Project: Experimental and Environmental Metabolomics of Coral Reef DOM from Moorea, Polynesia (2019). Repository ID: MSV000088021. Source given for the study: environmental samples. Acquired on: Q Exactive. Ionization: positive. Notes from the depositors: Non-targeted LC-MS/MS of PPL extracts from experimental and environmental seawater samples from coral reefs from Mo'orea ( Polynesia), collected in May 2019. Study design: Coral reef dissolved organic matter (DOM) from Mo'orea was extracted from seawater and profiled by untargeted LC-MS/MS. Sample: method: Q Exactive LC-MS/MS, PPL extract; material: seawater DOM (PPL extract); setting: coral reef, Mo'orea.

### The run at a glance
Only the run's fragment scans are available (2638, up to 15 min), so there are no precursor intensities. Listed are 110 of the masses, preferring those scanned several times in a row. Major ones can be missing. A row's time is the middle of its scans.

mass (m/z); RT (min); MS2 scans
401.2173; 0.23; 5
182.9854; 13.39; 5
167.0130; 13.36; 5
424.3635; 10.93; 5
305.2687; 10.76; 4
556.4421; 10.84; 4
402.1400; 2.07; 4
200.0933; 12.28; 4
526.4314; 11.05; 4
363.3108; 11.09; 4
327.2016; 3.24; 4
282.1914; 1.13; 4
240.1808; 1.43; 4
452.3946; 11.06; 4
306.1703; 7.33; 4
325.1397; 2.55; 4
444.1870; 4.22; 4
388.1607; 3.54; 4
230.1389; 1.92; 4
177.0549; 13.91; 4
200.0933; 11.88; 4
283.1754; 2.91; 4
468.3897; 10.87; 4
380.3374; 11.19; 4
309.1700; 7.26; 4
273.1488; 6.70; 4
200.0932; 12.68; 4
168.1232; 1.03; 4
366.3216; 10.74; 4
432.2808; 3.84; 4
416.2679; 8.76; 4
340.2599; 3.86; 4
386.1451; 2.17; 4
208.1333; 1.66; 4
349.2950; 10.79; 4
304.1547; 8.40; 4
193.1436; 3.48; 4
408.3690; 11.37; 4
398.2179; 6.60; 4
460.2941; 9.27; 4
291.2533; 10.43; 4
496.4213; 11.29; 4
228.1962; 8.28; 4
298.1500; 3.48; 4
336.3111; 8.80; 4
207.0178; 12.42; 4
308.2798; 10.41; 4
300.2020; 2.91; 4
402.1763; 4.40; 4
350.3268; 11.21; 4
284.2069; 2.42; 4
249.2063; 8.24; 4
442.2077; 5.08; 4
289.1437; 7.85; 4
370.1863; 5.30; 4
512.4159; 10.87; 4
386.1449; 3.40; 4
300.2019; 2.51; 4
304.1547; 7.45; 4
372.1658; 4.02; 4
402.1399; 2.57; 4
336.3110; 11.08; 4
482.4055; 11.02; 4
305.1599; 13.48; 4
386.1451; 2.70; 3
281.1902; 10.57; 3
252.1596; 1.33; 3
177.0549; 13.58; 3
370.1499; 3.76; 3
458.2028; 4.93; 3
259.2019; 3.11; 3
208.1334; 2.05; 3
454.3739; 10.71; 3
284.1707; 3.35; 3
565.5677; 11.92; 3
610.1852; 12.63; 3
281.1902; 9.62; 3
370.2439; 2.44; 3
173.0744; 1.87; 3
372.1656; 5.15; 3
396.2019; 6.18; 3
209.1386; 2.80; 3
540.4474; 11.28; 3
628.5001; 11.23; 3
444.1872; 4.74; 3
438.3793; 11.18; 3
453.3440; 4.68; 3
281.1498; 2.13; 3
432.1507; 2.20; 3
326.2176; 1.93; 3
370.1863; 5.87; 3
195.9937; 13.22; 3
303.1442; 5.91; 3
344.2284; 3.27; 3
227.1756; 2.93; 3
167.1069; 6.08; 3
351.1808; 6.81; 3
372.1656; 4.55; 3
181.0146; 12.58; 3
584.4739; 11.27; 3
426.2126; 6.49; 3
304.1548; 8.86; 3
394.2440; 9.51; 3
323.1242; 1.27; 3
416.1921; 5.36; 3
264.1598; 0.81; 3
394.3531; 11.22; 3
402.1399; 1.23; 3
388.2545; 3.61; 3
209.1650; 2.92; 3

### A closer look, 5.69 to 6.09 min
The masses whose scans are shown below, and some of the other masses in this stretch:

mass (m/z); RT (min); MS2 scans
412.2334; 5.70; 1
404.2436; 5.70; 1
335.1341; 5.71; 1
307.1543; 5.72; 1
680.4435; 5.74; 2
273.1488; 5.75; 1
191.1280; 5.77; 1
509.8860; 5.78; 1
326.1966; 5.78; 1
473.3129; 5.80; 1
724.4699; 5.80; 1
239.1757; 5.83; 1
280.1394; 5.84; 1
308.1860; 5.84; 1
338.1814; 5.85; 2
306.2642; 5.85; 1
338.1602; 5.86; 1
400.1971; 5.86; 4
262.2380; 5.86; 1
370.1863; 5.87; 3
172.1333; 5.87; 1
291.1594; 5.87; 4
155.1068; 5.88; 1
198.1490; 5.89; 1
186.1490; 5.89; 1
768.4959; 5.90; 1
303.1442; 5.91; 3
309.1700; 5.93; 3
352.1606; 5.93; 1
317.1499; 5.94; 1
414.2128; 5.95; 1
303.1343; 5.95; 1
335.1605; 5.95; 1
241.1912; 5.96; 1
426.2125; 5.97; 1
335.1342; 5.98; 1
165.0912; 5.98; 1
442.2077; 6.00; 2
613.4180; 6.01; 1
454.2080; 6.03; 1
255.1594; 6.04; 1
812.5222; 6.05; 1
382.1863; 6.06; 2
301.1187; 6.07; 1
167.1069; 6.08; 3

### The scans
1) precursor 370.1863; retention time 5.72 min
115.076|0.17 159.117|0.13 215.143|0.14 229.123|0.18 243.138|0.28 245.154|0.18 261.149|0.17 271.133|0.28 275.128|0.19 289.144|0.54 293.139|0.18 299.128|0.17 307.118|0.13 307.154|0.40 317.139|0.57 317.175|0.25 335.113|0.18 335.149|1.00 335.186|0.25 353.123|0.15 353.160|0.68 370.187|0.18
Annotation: Likely formula C18H24O7 ([M+NH4]+, ion C18H28NO7+). Confidence 0.98.
Annotated peaks: 115.076 C6H11O2+; 159.117 C12H15+; 215.143 C15H19O+ (loss of C3H9NO6); 229.123 C15H17O2+; 243.138 C16H19O2+; 245.154 C16H21O2+ (loss of C2H7NO5); 261.149 C16H21O3+ (loss of C2H7NO4); 271.133 C17H19O3+; 275.128 C16H19O4+; 289.144 C17H21O4+; 293.139 C16H21O5+ (loss of C2H7NO2); 299.128 C18H19O4+; 307.118 C16H19O6+; 307.154 C17H23O5+ (loss of CH5NO2); 317.139 C18H21O5+ (loss of 2 H2O + NH3); 335.149 C18H23O6+ (loss of H2O + NH3); 353.160 C18H25O7+ (loss of NH3); 370.187 C18H28NO7+ (precursor)

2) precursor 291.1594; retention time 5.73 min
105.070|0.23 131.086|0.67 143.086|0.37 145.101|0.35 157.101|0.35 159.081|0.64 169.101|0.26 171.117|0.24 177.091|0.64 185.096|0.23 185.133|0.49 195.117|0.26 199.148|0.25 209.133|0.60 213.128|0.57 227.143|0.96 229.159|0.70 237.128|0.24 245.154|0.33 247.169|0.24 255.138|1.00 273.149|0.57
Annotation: Ion formula C17H23O4+; adduct and structure open. Confidence 1.00.
Annotated peaks: 105.070 C8H9+ (loss of C9H14O4); 131.086 C10H11+ (loss of C7H12O4); 143.086 C11H11+ (loss of C6H12O4); 145.101 C11H13+ (loss of C6H10O4); 157.101 C12H13+ (loss of C5H10O4); 159.081 C11H11O+ (loss of C6H12O3); 169.101 C13H13+ (loss of C4H10O4); 171.117 C13H15+ (loss of C4H8O4); 177.091 C11H13O2+ (loss of C6H10O2); 185.096 C13H13O+ (loss of C4H10O3); 185.133 C14H17+ (loss of C3H6O4); 195.117 C15H15+; 199.148 C15H19+ (loss of C2H4O4); 209.133 C16H17+; 213.128 C15H17O+ (loss of C2H6O3); 227.143 C16H19O+ (loss of CH2O2 + H2O); 229.159 C16H21O+ (loss of CH2O3); 237.128 C17H17O+ (loss of 3 H2O); 245.154 C16H21O2+ (loss of CH2O2); 247.169 C16H23O2+ (loss of CO2); 255.138 C17H19O2+ (loss of 2 H2O); 273.149 C17H21O3+ (loss of H2O)

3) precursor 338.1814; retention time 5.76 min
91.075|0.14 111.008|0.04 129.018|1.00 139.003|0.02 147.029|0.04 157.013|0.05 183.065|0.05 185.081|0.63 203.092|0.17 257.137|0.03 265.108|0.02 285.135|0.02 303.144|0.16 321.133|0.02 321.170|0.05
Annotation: Likely formula C14H24O8 ([M+NH4]+, ion C14H28NO8+). Confidence 1.00. Class: Carboxylic acids and derivatives.
Annotated peaks: 91.075 C4H11O2+; 111.008 C5H3O3+; 129.018 C5H5O4+; 147.029 C5H7O5+ (loss of C9H21NO3); 157.013 C6H5O5+; 183.065 C9H11O4+; 185.081 C9H13O4+; 203.092 C9H15O5+ (loss of C5H13NO3); 303.144 C14H23O7+ (loss of H2O + NH3)

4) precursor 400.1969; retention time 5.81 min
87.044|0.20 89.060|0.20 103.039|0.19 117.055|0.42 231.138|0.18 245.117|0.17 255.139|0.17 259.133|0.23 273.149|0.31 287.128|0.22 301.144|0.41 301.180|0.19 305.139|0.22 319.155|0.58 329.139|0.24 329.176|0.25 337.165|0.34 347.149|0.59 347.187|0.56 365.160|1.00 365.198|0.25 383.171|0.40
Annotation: Likely formula C19H26O8 ([M+NH4]+, ion C19H30NO8+). Confidence 0.94.
Annotated peaks: 87.044 C4H7O2+; 89.060 C4H9O2+; 103.039 C4H7O3+; 117.055 C5H9O3+; 231.138 C15H19O2+ (loss of C4H11NO6); 255.139 C17H19O2+; 259.133 C16H19O3+; 273.149 C17H21O3+; 287.128 C17H19O4+; 301.144 C18H21O4+; 305.139 C17H21O5+; 319.155 C18H23O5+; 329.139 C19H21O5+; 337.165 C18H25O6+ (loss of CH5NO2); 347.149 C19H23O6+ (loss of 2 H2O + NH3); 365.160 C19H25O7+ (loss of H2O + NH3); 383.171 C19H27O8+ (loss of NH3)

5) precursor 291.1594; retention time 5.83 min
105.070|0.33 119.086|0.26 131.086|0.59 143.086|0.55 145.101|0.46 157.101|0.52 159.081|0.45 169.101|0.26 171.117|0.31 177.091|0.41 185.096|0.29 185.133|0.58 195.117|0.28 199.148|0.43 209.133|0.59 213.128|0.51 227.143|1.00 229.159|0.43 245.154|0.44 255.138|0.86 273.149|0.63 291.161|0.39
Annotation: Level 3: related to the [M+H]+ ion of Burrodin, C=C1C(=O)OC2CC(C)C3C(O)CC(=O)C3(C)CC12, with +C2H2 (+26.0157 Da). 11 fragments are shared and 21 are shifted. Ion C17H23O4+, neutral C17H22O4. The scaffold is a hypothesis.
Annotated peaks: 105.070 C8H9+ (loss of C9H14O4); 119.086 C9H11+ (loss of C8H12O4); 131.086 C10H11+ (loss of C7H12O4); 143.086 C11H11+ (loss of C6H12O4); 145.101 C11H13+ (loss of C6H10O4); 157.101 C12H13+ (loss of C5H10O4); 159.081 C11H11O+ (loss of C6H12O3); 169.101 C13H13+ (loss of C4H10O4); 171.117 C13H15+ (loss of C4H8O4); 177.091 C11H13O2+ (loss of C6H10O2); 185.096 C13H13O+ (loss of C4H10O3); 185.133 C14H17+ (loss of C3H6O4); 199.148 C15H19+ (loss of C2H4O4); 209.133 C16H17+; 213.128 C15H17O+ (loss of C2H6O3); 227.143 C16H19O+ (loss of CH2O2 + H2O); 245.154 C16H21O2+ (loss of CH2O2); 255.138 C17H19O2+ (loss of 2 H2O); 273.149 C17H21O3+ (loss of H2O); 291.161 C17H23O4+ (precursor)

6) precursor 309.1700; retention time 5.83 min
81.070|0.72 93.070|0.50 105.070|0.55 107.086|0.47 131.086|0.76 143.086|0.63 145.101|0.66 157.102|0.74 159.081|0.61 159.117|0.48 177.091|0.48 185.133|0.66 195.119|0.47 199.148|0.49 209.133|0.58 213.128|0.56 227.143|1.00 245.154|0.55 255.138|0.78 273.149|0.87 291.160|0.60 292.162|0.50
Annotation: Ion formula C17H25O5+; adduct and structure open. Confidence 1.00.
Annotated peaks: 81.070 C6H9+; 93.070 C7H9+; 105.070 C8H9+; 107.086 C8H11+; 131.086 C10H11+ (loss of C7H14O5); 143.086 C11H11+ (loss of C6H14O5); 145.101 C11H13+ (loss of C6H12O5); 157.102 C12H13+ (loss of C5H12O5); 159.081 C11H11O+ (loss of C6H14O4); 159.117 C12H15+ (loss of C5H10O5); 177.091 C11H13O2+ (loss of C6H12O3); 185.133 C14H17+ (loss of C3H8O5); 199.148 C15H19+ (loss of C2H6O5); 209.133 C16H17+; 213.128 C15H17O+; 227.143 C16H19O+; 245.154 C16H21O2+ (loss of CH2O2 + H2O); 255.138 C17H19O2+ (loss of 3 H2O); 273.149 C17H21O3+ (loss of 2 H2O); 291.160 C17H23O4+ (loss of H2O)

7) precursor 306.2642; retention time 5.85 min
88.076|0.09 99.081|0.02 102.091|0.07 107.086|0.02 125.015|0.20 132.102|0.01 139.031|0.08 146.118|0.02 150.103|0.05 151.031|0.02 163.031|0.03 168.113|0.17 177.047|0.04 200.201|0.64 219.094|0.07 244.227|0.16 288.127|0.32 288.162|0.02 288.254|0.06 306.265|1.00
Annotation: Tentative composition C16H36NO4+. Confidence 0.57.
Possible structures for C16H35NO4 [M+H]+ (probability): OCCCCCCCCCCN(CCO)CCOCCO (in silico): 0.11; not listed: 0.89
Annotated peaks: 88.076 C4H10NO+; 102.091 C5H12NO+; 200.201 C12H26NO+ (loss of C4H10O3); 244.227 C14H30NO2+ (loss of C2H6O2); 288.254 C16H34NO3+ (loss of H2O); 306.265 C16H36NO4+ (precursor)

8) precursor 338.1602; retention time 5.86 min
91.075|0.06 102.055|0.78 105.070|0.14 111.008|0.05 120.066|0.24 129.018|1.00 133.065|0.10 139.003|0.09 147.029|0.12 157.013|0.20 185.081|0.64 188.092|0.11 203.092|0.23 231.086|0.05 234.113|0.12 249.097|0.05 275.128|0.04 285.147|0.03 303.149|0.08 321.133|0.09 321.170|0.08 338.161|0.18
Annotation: Ion formula C17H24NO6+; adduct and structure open. Confidence 0.97.
Annotated peaks: 91.075 C4H11O2+; 102.055 C4H8NO2+; 105.070 C8H9+; 111.008 C5H3O3+; 120.066 C4H10NO3+; 129.018 C5H5O4+; 133.065 C9H9O+; 147.029 C5H7O5+ (loss of C12H17NO); 157.013 C6H5O5+ (loss of C11H19NO); 185.081 C9H13O4+ (loss of C8H11NO2); 188.092 C8H14NO4+ (loss of C9H10O2); 203.092 C9H15O5+ (loss of C8H9NO); 231.086 C10H15O6+ (loss of C7H9N); 234.113 C13H16NO3+ (loss of C4H8O3); 321.133 C17H21O6+ (loss of NH3); 338.161 C17H24NO6+ (precursor)

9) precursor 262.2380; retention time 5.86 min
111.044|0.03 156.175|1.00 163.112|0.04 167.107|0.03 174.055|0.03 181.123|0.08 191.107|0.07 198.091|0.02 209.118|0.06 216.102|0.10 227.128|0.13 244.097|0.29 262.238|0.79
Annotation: Tentative composition C14H32NO3+. Another ion of the same compound would help confirm this. Confidence 0.73.
Annotated peaks: 156.175 C10H22N+ (loss of C4H10O3); 262.238 C14H32NO3+ (precursor)

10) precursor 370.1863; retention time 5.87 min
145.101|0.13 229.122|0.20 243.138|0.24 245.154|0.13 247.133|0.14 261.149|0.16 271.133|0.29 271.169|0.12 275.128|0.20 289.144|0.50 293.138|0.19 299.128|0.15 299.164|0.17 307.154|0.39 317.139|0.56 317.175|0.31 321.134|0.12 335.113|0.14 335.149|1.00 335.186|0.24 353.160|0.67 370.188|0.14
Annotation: Likely formula C18H24O7 ([M+NH4]+, ion C18H28NO7+). Confidence 0.99.
Annotated peaks: 145.101 C11H13+; 229.122 C15H17O2+; 243.138 C16H19O2+; 245.154 C16H21O2+ (loss of C2H7NO5); 247.133 C15H19O3+ (loss of C3H9NO4); 261.149 C16H21O3+ (loss of C2H7NO4); 271.133 C17H19O3+; 275.128 C16H19O4+; 289.144 C17H21O4+; 293.138 C16H21O5+ (loss of C2H7NO2); 299.128 C18H19O4+; 307.154 C17H23O5+ (loss of CH5NO2); 317.139 C18H21O5+ (loss of 2 H2O + NH3); 321.134 C17H21O6+; 335.149 C18H23O6+ (loss of H2O + NH3); 353.160 C18H25O7+ (loss of NH3); 370.188 C18H28NO7+ (precursor)

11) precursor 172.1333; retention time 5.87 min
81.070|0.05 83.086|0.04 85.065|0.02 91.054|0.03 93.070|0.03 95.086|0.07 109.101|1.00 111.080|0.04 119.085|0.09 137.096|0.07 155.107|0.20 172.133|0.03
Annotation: Likely formula C9H14O2 ([M+NH4]+, ion C9H18NO2+). Confidence 0.83.
Annotated peaks: 81.070 C6H9+ (loss of C3H9NO2); 83.086 C6H11+ (loss of C3H7NO2); 95.086 C7H11+ (loss of C2H7NO2); 109.101 C8H13+ (loss of CH5NO2); 111.080 C7H11O+ (loss of C2H7NO); 119.085 C9H11+ (loss of 2 H2O + NH3); 137.096 C9H13O+ (loss of H2O + NH3); 155.107 C9H15O2+ (loss of NH3); 172.133 C9H18NO2+ (precursor)

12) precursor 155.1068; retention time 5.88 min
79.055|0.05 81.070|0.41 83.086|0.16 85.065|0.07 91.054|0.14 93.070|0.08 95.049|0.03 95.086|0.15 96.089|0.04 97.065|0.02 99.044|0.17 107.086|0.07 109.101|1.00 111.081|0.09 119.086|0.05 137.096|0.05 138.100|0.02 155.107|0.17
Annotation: Appears at about the same time as scan 11, and the two masses fit one molecule, C9H14O2, as [M+NH4]+ there and [M+H]+ here. That would make the ion C9H15O2+.
Annotated peaks: 79.055 C6H7+ (loss of C3H8O2); 81.070 C6H9+ (loss of C3H6O2); 83.086 C6H11+ (loss of C3H4O2); 85.065 C5H9O+ (loss of C4H6O); 91.054 C7H7+; 93.070 C7H9+ (loss of C2H6O2); 95.086 C7H11+ (loss of C2H4O2); 99.044 C5H7O2+ (loss of C4H8); 107.086 C8H11+ (loss of CH4O2); 109.101 C8H13+ (loss of CH2O2); 111.081 C7H11O+ (loss of C2H4O); 119.086 C9H11+ (loss of 2 H2O); 137.096 C9H13O+ (loss of H2O); 155.107 C9H15O2+ (precursor)

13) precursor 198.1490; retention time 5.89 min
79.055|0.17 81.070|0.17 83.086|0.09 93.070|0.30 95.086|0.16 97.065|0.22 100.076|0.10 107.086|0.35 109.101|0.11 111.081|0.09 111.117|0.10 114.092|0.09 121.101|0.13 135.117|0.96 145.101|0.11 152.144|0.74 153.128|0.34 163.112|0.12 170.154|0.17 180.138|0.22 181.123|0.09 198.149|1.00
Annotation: Ion formula C11H20NO2+; adduct and structure open. Confidence 1.00.
Annotated peaks: 79.055 C6H7+ (loss of C5H13NO2); 81.070 C6H9+ (loss of C5H11NO2); 83.086 C6H11+ (loss of C5H9NO2); 93.070 C7H9+ (loss of C4H11NO2); 95.086 C7H11+ (loss of C4H9NO2); 97.065 C6H9O+ (loss of C5H11NO); 100.076 C5H10NO+ (loss of C6H10O); 107.086 C8H11+ (loss of C3H9NO2); 109.101 C8H13+ (loss of C3H7NO2); 111.081 C7H11O+ (loss of C4H9NO); 111.117 C8H15+ (loss of C3H5NO2); 114.092 C6H12NO+ (loss of C5H8O); 121.101 C9H13+ (loss of C2H7NO2); 135.117 C10H15+ (loss of CH5NO2); 145.101 C11H13+ (loss of 2 H2O + NH3); 152.144 C10H18N+ (loss of CH2O2); 153.128 C10H17O+ (loss of CH3NO); 163.112 C11H15O+ (loss of H2O + NH3); 170.154 C10H20NO+ (loss of CO); 180.138 C11H18NO+ (loss of H2O); 181.123 C11H17O2+ (loss of NH3); 198.149 C11H20NO2+ (precursor)

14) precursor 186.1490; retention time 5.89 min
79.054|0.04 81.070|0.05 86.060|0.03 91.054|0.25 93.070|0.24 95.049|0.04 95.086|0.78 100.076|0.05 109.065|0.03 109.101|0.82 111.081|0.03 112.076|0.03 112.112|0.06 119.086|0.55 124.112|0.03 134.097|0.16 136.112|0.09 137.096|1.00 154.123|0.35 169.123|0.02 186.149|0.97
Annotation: Ion formula C10H20NO2+; adduct and structure open. Confidence 1.00.
Annotated peaks: 79.054 C6H7+; 81.070 C6H9+ (loss of C4H11NO2); 91.054 C7H7+; 93.070 C7H9+; 95.086 C7H11+ (loss of C3H9NO2); 100.076 C5H10NO+ (loss of C5H10O); 109.101 C8H13+ (loss of C2H7NO2); 112.112 C7H14N+ (loss of C3H6O2); 119.086 C9H11+; 134.097 C9H12N+; 136.112 C9H14N+; 137.096 C9H13O+; 154.123 C9H16NO+ (loss of CH4O); 186.149 C10H20NO2+ (precursor)

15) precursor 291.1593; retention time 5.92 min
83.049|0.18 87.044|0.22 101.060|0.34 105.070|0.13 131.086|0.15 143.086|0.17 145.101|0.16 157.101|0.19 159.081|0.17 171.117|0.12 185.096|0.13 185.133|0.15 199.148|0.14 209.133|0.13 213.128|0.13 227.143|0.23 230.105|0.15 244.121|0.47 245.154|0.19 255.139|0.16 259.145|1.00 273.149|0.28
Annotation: Likely formula C17H22O4 ([M+H]+, ion C17H23O4+). Confidence 0.72.
Annotated peaks: 83.049 C5H7O+; 87.044 C4H7O2+; 101.060 C5H9O2+ (loss of C12H14O2); 105.070 C8H9+ (loss of C9H14O4); 131.086 C10H11+ (loss of C7H12O4); 143.086 C11H11+ (loss of C6H12O4); 145.101 C11H13+ (loss of C6H10O4); 157.101 C12H13+ (loss of C5H10O4); 159.081 C11H11O+ (loss of C6H12O3); 171.117 C13H15+ (loss of C4H8O4); 185.096 C13H13O+ (loss of C4H10O3); 185.133 C14H17+ (loss of C3H6O4); 199.148 C15H19+ (loss of C2H4O4); 209.133 C16H17+; 213.128 C15H17O+ (loss of C2H6O3); 227.143 C16H19O+ (loss of CH2O2 + H2O); 245.154 C16H21O2+ (loss of CH2O2); 255.139 C17H19O2+ (loss of 2 H2O); 273.149 C17H21O3+ (loss of H2O)

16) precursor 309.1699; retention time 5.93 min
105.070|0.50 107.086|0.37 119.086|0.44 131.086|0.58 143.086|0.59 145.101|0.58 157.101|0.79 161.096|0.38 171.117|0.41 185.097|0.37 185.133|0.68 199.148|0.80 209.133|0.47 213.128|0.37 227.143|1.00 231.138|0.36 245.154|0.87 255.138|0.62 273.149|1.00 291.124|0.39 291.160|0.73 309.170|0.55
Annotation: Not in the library, but it fragments like Artemisitene (C=C1C(=O)OC2OC3(C)CCC4C(C)CCC1C24OO3) offset by +28.0313 = +C2H4. 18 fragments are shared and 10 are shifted. So [M+H]+ of C17H24O5. The formula is firmer than the structure.
Annotated peaks: 105.070 C8H9+; 119.086 C9H11+ (loss of C8H14O5); 131.086 C10H11+ (loss of C7H14O5); 143.086 C11H11+ (loss of C6H14O5); 145.101 C11H13+ (loss of C6H12O5); 157.101 C12H13+ (loss of C5H12O5); 161.096 C11H13O+ (loss of C6H12O4); 171.117 C13H15+ (loss of C4H10O5); 185.133 C14H17+ (loss of C3H8O5); 199.148 C15H19+ (loss of C2H6O5); 209.133 C16H17+; 213.128 C15H17O+; 227.143 C16H19O+; 231.138 C15H19O2+ (loss of C2H6O3); 245.154 C16H21O2+ (loss of CH2O2 + H2O); 255.138 C17H19O2+ (loss of 3 H2O); 273.149 C17H21O3+ (loss of 2 H2O); 291.160 C17H23O4+ (loss of H2O); 309.170 C17H25O5+ (precursor)

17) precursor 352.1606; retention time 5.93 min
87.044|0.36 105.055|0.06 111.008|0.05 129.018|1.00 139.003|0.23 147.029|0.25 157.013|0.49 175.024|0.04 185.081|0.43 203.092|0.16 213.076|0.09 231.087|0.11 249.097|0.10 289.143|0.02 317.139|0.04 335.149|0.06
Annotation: Likely formula C14H22O9 ([M+NH4]+, ion C14H26NO9+). Confidence 0.99. Class: Carboxylic acids and derivatives.
Annotated peaks: 87.044 C4H7O2+; 105.055 C4H9O3+; 111.008 C5H3O3+; 129.018 C5H5O4+; 147.029 C5H7O5+; 157.013 C6H5O5+; 175.024 C6H7O6+ (loss of C8H19NO3); 185.081 C9H13O4+ (loss of C5H13NO5); 203.092 C9H15O5+ (loss of C5H11NO4); 231.087 C10H15O6+ (loss of C4H11NO3); 249.097 C10H17O7+ (loss of C4H9NO2)

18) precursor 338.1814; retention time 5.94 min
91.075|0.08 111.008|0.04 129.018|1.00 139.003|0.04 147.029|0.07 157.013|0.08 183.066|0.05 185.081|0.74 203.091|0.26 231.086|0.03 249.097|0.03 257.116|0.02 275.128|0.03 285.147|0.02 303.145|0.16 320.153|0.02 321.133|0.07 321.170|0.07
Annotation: Likely formula C14H24O8 ([M+NH4]+, ion C14H28NO8+). Confidence 0.99. Class: Carboxylic acids and derivatives.
Annotated peaks: 91.075 C4H11O2+; 129.018 C5H5O4+; 147.029 C5H7O5+ (loss of C9H21NO3); 157.013 C6H5O5+; 183.066 C9H11O4+; 185.081 C9H13O4+; 203.091 C9H15O5+ (loss of C5H13NO3); 303.145 C14H23O7+ (loss of H2O + NH3)

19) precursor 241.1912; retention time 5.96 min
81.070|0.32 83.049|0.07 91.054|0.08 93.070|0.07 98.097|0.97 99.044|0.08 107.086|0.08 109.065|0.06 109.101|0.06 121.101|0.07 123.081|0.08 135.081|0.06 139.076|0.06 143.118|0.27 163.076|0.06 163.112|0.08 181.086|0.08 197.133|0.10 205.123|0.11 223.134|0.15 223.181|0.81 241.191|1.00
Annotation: Ion formula C13H25N2O2+; adduct and structure open. Confidence 0.99.
Annotated peaks: 81.070 C6H9+ (loss of C7H16N2O2); 83.049 C5H7O+ (loss of C8H18N2O); 91.054 C7H7+; 93.070 C7H9+ (loss of C6H16N2O2); 98.097 C6H12N+ (loss of C7H13NO2); 99.044 C5H7O2+ (loss of C8H18N2); 107.086 C8H11+ (loss of C5H14N2O2); 109.065 C7H9O+ (loss of C6H16N2O); 109.101 C8H13+ (loss of C5H12N2O2); 121.101 C9H13+ (loss of C4H12N2O2); 123.081 C8H11O+ (loss of C5H14N2O); 139.076 C8H11O2+ (loss of C5H14N2); 143.118 C7H15N2O+ (loss of C6H10O); 163.112 C11H15O+; 223.181 C13H23N2O+ (loss of H2O); 241.191 C13H25N2O2+ (precursor)

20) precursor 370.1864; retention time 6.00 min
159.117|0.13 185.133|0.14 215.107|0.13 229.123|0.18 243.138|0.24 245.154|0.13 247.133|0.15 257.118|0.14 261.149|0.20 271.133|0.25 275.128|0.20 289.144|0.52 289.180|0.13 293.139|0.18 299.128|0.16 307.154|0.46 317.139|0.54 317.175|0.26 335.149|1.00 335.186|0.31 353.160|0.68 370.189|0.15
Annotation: Likely formula C18H24O7 ([M+NH4]+, ion C18H28NO7+). Confidence 0.98.
Annotated peaks: 159.117 C12H15+; 185.133 C14H17+ (loss of C4H11NO7); 229.123 C15H17O2+; 243.138 C16H19O2+; 245.154 C16H21O2+ (loss of C2H7NO5); 247.133 C15H19O3+ (loss of C3H9NO4); 257.118 C16H17O3+; 261.149 C16H21O3+ (loss of C2H7NO4); 271.133 C17H19O3+; 275.128 C16H19O4+; 289.144 C17H21O4+; 293.139 C16H21O5+ (loss of C2H7NO2); 299.128 C18H19O4+; 307.154 C17H23O5+ (loss of CH5NO2); 317.139 C18H21O5+ (loss of 2 H2O + NH3); 335.149 C18H23O6+ (loss of H2O + NH3); 353.160 C18H25O7+ (loss of NH3); 370.189 C18H28NO7+ (precursor)

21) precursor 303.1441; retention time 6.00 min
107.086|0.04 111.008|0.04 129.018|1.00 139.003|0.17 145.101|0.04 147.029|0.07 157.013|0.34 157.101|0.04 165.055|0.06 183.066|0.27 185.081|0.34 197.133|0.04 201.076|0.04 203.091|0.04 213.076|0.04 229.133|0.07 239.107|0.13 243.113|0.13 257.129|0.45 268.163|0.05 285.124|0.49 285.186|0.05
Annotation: This mass peaks at the same time as that of scan 3, and the two masses fit one molecule, C14H24O8, as [M+NH4]+ there and [M+H-H2O]+ here. So this ion is probably C14H23O7+.
Annotated peaks: 111.008 C5H3O3+ (loss of C9H20O4); 129.018 C5H5O4+ (loss of C9H18O3); 147.029 C5H7O5+ (loss of C9H16O2); 157.013 C6H5O5+ (loss of C8H18O2); 165.055 C9H9O3+; 183.066 C9H11O4+ (loss of C5H12O3); 185.081 C9H13O4+ (loss of C5H10O3)

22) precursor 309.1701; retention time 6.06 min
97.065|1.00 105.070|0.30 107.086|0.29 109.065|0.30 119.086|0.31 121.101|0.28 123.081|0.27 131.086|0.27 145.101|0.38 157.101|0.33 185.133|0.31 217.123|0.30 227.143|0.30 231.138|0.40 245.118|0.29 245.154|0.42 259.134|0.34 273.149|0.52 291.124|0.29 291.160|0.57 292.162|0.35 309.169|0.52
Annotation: Ion formula C17H25O5+; adduct and structure open. Confidence 0.99.
Annotated peaks: 97.065 C6H9O+; 105.070 C8H9+; 107.086 C8H11+; 109.065 C7H9O+; 119.086 C9H11+ (loss of C8H14O5); 121.101 C9H13+ (loss of C8H12O5); 123.081 C8H11O+ (loss of C9H14O4); 131.086 C10H11+ (loss of C7H14O5); 145.101 C11H13+ (loss of C6H12O5); 157.101 C12H13+ (loss of C5H12O5); 185.133 C14H17+ (loss of C3H8O5); 217.123 C14H17O2+ (loss of C3H8O3); 227.143 C16H19O+; 231.138 C15H19O2+ (loss of C2H6O3); 245.118 C15H17O3+; 245.154 C16H21O2+ (loss of CH2O2 + H2O); 259.134 C16H19O3+; 273.149 C17H21O3+ (loss of 2 H2O); 291.160 C17H23O4+ (loss of H2O); 309.169 C17H25O5+ (precursor)

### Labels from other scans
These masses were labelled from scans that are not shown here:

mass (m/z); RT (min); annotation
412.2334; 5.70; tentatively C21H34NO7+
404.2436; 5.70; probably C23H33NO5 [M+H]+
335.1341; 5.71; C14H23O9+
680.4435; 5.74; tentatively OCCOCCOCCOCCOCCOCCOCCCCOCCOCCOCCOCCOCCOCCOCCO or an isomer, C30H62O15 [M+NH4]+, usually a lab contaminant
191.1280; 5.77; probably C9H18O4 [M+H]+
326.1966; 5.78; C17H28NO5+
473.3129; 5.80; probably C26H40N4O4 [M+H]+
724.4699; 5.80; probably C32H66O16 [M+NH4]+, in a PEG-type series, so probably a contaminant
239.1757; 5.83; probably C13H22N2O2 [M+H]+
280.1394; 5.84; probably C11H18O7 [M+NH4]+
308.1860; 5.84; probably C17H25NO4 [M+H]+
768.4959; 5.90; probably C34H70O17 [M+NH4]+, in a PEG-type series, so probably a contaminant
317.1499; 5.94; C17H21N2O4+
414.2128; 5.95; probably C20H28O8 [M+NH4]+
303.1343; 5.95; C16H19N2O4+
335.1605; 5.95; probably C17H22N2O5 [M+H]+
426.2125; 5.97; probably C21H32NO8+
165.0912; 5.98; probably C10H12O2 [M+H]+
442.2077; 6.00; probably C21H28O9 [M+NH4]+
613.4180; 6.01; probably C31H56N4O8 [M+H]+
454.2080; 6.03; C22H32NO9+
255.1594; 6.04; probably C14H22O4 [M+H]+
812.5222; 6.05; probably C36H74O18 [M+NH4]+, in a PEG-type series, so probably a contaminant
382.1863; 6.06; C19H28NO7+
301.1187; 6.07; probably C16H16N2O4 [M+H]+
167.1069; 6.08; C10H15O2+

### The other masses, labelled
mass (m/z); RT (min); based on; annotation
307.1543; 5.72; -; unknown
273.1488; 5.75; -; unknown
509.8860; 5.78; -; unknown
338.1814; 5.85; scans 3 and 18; probably C14H24O8 [M+NH4]+
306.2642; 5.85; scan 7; tentatively C16H36NO4+, in a PEG-type series, so probably a contaminant
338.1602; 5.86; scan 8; C17H24NO6+
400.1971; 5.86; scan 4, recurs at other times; probably C19H26O8 [M+NH4]+ (perhaps background, or a peak's tail)
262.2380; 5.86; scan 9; tentatively C14H32NO3+, in a PEG-type series, so probably a contaminant
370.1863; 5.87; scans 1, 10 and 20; probably C18H24O7 [M+NH4]+
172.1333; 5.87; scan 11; probably C9H14O2 [M+NH4]+
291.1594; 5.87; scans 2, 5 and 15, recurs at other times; probably C17H22O4 [M+H]+ (perhaps background, or a peak's tail)
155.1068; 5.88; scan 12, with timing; probably [M+H]+ of the molecule that gives 172.1333 (C9H14O2)
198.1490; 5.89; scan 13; C11H20NO2+
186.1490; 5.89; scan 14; C10H20NO2+
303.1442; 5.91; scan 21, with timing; probably [M+H-H2O]+ of the molecule that gives 338.1814 (C14H24O8)
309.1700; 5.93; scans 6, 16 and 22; probably C17H24O5 [M+H]+
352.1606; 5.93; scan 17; probably C14H22O9 [M+NH4]+
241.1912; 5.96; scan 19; C13H25N2O2+
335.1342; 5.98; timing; probably [M+H]+ of the molecule that gives 352.1606 (C14H22O9)

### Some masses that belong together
- At 5.85 min, 2 masses probably come from one molecule, C14H24O8: 338.1814 [M+NH4]+ and 303.1442 [M+H-H2O]+.
- At 5.87 min, 2 masses probably come from one molecule, C9H14O2: 172.1333 [M+NH4]+ and 155.1068 [M+H]+.
- At 5.93 min, 2 masses probably come from one molecule, C14H22O9: 352.1606 [M+NH4]+ and 335.1342 [M+H]+.